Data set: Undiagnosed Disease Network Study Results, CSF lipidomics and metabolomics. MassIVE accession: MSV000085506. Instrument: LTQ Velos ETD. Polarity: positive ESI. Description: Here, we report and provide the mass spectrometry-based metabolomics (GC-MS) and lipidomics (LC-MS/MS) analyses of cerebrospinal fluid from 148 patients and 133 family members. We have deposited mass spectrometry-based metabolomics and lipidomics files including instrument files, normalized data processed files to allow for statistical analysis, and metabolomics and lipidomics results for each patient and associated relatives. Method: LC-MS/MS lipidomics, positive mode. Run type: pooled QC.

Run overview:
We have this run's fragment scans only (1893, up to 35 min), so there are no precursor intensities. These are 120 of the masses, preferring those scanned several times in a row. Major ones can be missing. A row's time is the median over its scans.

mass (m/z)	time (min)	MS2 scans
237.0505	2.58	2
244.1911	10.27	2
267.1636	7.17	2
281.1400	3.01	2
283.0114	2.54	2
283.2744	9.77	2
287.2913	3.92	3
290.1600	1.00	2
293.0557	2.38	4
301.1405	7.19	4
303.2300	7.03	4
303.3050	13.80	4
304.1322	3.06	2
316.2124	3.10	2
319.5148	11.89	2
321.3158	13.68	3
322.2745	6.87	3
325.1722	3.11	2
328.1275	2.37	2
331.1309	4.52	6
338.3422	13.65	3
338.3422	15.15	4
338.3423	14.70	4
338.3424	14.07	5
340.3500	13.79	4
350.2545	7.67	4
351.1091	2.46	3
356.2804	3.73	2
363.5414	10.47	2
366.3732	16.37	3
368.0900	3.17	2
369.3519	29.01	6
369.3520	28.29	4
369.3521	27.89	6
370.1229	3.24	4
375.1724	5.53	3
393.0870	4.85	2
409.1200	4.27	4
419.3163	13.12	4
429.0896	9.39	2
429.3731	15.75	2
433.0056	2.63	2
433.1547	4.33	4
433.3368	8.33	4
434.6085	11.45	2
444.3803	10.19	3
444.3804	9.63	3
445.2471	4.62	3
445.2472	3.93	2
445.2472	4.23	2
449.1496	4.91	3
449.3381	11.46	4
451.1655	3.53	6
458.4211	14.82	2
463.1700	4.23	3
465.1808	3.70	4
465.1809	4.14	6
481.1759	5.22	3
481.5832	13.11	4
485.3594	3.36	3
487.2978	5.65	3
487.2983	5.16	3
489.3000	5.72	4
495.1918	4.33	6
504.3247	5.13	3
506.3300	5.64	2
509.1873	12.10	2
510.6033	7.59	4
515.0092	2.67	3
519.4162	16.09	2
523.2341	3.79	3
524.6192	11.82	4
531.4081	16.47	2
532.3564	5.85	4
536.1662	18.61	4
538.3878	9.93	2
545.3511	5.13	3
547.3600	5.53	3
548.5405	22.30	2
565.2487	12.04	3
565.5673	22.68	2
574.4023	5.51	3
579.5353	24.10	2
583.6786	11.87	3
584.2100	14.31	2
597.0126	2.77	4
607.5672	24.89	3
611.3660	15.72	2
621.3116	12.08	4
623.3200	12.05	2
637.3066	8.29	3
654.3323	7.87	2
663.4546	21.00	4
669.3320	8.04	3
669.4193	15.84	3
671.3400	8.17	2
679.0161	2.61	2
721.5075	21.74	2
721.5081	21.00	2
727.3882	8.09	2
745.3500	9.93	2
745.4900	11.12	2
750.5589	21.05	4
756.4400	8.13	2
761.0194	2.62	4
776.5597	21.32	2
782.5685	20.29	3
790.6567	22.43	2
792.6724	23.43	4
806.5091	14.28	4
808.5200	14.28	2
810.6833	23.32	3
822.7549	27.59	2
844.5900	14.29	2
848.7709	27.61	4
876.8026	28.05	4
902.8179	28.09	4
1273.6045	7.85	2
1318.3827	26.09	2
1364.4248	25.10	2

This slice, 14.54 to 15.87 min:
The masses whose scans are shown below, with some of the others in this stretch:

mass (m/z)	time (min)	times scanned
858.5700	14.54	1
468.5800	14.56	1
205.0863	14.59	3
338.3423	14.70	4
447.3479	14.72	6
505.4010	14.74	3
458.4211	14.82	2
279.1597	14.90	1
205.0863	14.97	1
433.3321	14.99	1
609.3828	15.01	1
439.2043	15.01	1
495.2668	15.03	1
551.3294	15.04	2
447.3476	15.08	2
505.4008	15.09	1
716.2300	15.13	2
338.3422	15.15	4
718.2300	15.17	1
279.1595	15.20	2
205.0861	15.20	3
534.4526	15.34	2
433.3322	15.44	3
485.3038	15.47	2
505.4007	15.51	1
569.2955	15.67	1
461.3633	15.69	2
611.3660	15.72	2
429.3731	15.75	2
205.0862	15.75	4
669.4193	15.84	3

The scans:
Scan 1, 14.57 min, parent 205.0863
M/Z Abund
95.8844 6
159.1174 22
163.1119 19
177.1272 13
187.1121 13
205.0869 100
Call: Tentative composition C12H13O3+. This scan alone may not settle the call.

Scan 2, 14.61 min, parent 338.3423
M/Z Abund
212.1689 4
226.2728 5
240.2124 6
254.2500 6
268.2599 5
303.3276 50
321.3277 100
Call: Composition C22H44NO+; not identified further. This scan alone may not settle the call. Much of the strong signal is not assigned to this ion.

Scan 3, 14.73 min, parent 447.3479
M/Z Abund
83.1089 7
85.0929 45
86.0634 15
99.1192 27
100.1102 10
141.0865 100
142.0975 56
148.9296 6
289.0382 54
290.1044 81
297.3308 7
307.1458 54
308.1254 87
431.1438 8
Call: Tentative composition C28H47O4+. This scan alone may not settle the call. Much of the strong signal is not assigned to this ion.

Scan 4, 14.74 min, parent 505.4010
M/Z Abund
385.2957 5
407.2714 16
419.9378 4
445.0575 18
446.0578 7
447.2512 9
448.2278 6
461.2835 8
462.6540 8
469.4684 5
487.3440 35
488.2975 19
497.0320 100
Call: Tentative composition C30H53N2O4+. This scan alone may not settle the call. Much of the strong signal is not assigned to this ion.

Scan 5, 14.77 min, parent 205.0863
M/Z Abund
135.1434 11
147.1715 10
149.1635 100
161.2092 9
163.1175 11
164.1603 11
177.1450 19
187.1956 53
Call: Tentative composition C12H13O3+. This scan alone may not settle the call. Much of the strong signal is not assigned to this ion.

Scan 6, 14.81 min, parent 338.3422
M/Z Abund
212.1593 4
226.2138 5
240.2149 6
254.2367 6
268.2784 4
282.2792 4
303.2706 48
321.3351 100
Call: Composition C22H44NO+; not identified further. This scan alone may not settle the call. Much of the strong signal is not assigned to this ion.

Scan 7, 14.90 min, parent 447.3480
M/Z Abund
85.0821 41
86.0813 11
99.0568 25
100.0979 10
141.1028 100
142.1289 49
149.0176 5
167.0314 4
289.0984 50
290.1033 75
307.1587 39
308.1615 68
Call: Tentative composition C28H47O4+. This scan alone may not settle the call. Much of the strong signal is not assigned to this ion.

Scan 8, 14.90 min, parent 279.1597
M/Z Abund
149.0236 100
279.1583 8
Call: Likely formula C16H22O4 ([M+H]+, ion C16H23O4+). Likely class: Benzene and substituted derivatives.
Peaks:
- 149.0236: C8H5O3+
- 279.1583: precursor
Possible structures for C16H22O4 [M+H]+ (probability):
- Dibutyl phthalate, CCCCOC(=O)c1ccccc1C(=O)OCCCC (0.30)
- Diisobutyl phthalate, CC(C)COC(=O)c1ccccc1C(=O)OCC(C)C (0.06)
- Octyl hydrogen phthalate, CCCCCCCCOC(=O)c1ccccc1C(=O)O (0.05)
- none of these (0.59)

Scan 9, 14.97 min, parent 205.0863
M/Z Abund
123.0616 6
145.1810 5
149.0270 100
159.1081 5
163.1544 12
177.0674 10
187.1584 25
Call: Composition C12H13O3+; not identified further. This scan alone may not settle the call. Much of the strong signal is not assigned to this ion.

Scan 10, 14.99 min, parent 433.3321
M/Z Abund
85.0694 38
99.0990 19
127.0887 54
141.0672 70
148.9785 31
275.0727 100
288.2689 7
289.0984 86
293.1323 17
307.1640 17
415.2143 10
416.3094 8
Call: Tentative composition C27H45O4+. This scan alone may not settle the call. Much of the strong signal is not assigned to this ion.

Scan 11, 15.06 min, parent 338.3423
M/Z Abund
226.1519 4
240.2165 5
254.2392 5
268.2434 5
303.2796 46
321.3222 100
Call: Composition C22H44NO+; not identified further. This scan alone may not settle the call. Much of the strong signal is not assigned to this ion.

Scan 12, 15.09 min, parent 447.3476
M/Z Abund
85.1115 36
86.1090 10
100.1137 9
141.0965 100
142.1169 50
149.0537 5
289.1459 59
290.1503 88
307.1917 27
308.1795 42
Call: Tentative composition C28H47O4+. Much of the strong signal is not assigned to this ion.

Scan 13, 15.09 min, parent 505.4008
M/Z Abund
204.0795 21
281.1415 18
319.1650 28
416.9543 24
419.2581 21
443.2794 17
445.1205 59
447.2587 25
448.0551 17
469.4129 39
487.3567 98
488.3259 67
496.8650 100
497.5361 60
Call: Tentative composition C30H53N2O4+. This scan alone may not settle the call. Much of the strong signal is not assigned to this ion.

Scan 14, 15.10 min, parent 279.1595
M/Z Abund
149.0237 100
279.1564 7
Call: Likely formula C16H22O4 ([M+H]+, ion C16H23O4+). Likely class: Benzene and substituted derivatives.
Peaks:
- 149.0237: C8H5O3+

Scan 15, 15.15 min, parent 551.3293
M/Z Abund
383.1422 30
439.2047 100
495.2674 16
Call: Tentatively bis(2,4-ditert-butylphenyl) phenyl phosphate, CC(C)(C)c1ccc(OP(=O)(Oc2ccccc2)Oc2ccc(C(C)(C)C)cc2C(C)(C)C)c(C(C)(C)C)c1 (C34H47O4P, [M+H]+). Likely class: Organic phosphoric acids and derivatives.
Peaks:
- 383.1422: C22H24O4P+
- 439.2047: C26H32O4P+
- 495.2674: C30H40O4P+
Possible structures for C34H47O4P [M+H]+ (probability):
- bis(2,4-ditert-butylphenyl) phenyl phosphate, CC(C)(C)c1ccc(OP(=O)(Oc2ccccc2)Oc2ccc(C(C)(C)C)cc2C(C)(C)C)c(C(C)(C)C)c1 (0.55)
- none of these (0.45)

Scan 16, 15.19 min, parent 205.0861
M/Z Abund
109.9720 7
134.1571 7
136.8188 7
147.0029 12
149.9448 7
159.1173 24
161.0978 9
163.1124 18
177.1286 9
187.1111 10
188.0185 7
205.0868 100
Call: Tentative composition C12H13O3+. This scan alone may not settle the call.

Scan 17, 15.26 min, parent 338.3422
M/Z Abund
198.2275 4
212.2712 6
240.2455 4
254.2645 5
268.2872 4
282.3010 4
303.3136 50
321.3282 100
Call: Composition C22H44NO+; not identified further. This scan alone may not settle the call. Much of the strong signal is not assigned to this ion.

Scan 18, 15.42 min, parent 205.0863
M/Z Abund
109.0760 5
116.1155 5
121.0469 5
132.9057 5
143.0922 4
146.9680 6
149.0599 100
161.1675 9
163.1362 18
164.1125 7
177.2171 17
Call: Tentative composition C12H13O3+.
Peaks:
- 149.0599: C9H9O2+

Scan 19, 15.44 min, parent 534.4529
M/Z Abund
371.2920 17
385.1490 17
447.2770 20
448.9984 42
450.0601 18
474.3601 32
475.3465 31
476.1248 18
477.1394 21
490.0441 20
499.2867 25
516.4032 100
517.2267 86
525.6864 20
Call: Tentative composition C33H60NO4+. This scan alone may not settle the call. Much of the strong signal is not assigned to this ion.

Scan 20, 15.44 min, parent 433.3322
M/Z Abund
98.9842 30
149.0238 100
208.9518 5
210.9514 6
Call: Tentative composition C27H45O4+.
Peaks:
- 149.0238: C8H5O3+
Possible structures for C27H44O4 [M+H]+ (probability):
- 2-O-decyl 1-O-nonyl benzene-1,2-dicarboxylate, CCCCCCCCCCOC(=O)c1ccccc1C(=O)OCCCCCCCCC (0.16)
- none of these (0.84)

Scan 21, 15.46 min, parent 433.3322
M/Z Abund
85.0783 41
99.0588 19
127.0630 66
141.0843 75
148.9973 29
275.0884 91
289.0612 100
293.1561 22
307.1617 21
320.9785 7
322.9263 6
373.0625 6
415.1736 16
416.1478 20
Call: Tentative composition C27H45O4+. This scan alone may not settle the call. Much of the strong signal is not assigned to this ion.

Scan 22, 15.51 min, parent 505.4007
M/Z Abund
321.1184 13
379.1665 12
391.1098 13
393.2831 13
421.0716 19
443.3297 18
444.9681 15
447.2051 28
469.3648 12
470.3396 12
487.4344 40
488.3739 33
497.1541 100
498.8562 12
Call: Tentative composition C30H53N2O4+. This scan alone may not settle the call. Much of the strong signal is not assigned to this ion.

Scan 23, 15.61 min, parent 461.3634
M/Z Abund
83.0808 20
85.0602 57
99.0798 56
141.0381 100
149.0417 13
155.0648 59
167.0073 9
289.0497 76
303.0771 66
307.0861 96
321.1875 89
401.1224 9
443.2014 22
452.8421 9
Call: Composition C29H49O4+; not identified further. This scan alone may not settle the call. Much of the strong signal is not assigned to this ion.

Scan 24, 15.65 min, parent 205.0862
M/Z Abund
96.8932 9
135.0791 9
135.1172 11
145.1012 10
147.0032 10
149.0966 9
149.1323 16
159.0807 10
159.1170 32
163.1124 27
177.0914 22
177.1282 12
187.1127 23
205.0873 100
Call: Tentative composition C12H13O3+. This scan alone may not settle the call.

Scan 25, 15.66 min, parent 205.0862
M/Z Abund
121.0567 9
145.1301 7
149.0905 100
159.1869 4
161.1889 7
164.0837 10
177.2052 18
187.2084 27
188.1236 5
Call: Composition C12H13O3+; not identified further. This scan alone may not settle the call. Much of the strong signal is not assigned to this ion.

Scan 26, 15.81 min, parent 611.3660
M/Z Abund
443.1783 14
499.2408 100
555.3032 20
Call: Tentative composition C40H52O3P+.
Peaks:
- 443.1783: C28H28O3P+
- 499.2408: C32H36O3P+
- 555.3032: C36H44O3P+
Possible structures for C40H51O3P [M+H]+ (probability):
- CC(C)(C)c1ccc(OP(Oc2ccc(-c3ccccc3)cc2)Oc2ccc(C(C)(C)C)cc2C(C)(C)C)c(C(C)(C)C)c1 (in silico) (0.10)
- none of these (0.90)

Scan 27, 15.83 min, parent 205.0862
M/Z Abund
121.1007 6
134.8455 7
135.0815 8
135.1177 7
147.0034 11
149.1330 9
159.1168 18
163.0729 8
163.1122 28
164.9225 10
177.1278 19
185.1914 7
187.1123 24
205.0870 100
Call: Tentative composition C12H13O3+. This scan alone may not settle the call.

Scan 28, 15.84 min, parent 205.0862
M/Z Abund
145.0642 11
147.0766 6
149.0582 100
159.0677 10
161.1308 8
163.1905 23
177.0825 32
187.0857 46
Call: Tentative composition C12H13O3+. This scan alone may not settle the call. Much of the strong signal is not assigned to this ion.

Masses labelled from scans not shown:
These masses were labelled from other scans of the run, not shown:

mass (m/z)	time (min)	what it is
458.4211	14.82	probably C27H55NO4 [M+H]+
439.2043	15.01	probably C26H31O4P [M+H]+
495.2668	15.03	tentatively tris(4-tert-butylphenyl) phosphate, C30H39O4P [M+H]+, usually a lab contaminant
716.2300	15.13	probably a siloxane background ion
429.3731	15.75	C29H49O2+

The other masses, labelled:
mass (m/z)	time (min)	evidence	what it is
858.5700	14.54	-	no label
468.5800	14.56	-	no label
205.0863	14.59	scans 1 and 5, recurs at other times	tentatively C12H13O3+ (perhaps background, or a peak's tail)
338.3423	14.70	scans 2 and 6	probably C22H44NO+ (the spectrum may be mixed)
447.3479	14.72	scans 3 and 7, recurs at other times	tentatively C28H47O4+ (the spectrum may be mixed) (perhaps background, or a peak's tail)
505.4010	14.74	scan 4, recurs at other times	tentatively C30H53N2O4+ (the spectrum may be mixed) (perhaps background, or a peak's tail)
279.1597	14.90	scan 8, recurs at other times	probably C16H22O4 [M+H]+ (perhaps background, or a peak's tail)
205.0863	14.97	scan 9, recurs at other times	probably C12H13O3+ (the spectrum may be mixed) (perhaps background, or a peak's tail)
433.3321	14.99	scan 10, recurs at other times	tentatively C27H45O4+ (the spectrum may be mixed) (perhaps background, or a peak's tail)
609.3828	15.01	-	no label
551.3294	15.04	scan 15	tentatively bis(2,4-ditert-butylphenyl) phenyl phosphate, C34H47O4P [M+H]+, usually a lab contaminant
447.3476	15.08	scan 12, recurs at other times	tentatively C28H47O4+ (the spectrum may be mixed) (perhaps background, or a peak's tail)
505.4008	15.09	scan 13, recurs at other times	tentatively C30H53N2O4+ (the spectrum may be mixed) (perhaps background, or a peak's tail)
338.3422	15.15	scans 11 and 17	probably C22H44NO+ (the spectrum may be mixed)
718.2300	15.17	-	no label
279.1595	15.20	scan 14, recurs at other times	probably C16H22O4 [M+H]+ (perhaps background, or a peak's tail)
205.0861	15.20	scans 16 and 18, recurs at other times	tentatively C12H13O3+ (perhaps background, or a peak's tail)
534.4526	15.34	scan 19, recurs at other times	tentatively C33H60NO4+ (the spectrum may be mixed) (perhaps background, or a peak's tail)
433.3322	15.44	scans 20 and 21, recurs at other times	tentatively C27H45O4+ (perhaps background, or a peak's tail)
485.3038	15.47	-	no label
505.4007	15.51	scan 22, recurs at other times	tentatively C30H53N2O4+ (the spectrum may be mixed) (perhaps background, or a peak's tail)
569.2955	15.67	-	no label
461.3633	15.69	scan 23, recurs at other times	probably C29H49O4+ (the spectrum may be mixed) (perhaps background, or a peak's tail)
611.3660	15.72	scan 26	tentatively C40H52O3P+
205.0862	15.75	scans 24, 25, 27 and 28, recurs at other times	tentatively C12H13O3+ (perhaps background, or a peak's tail)
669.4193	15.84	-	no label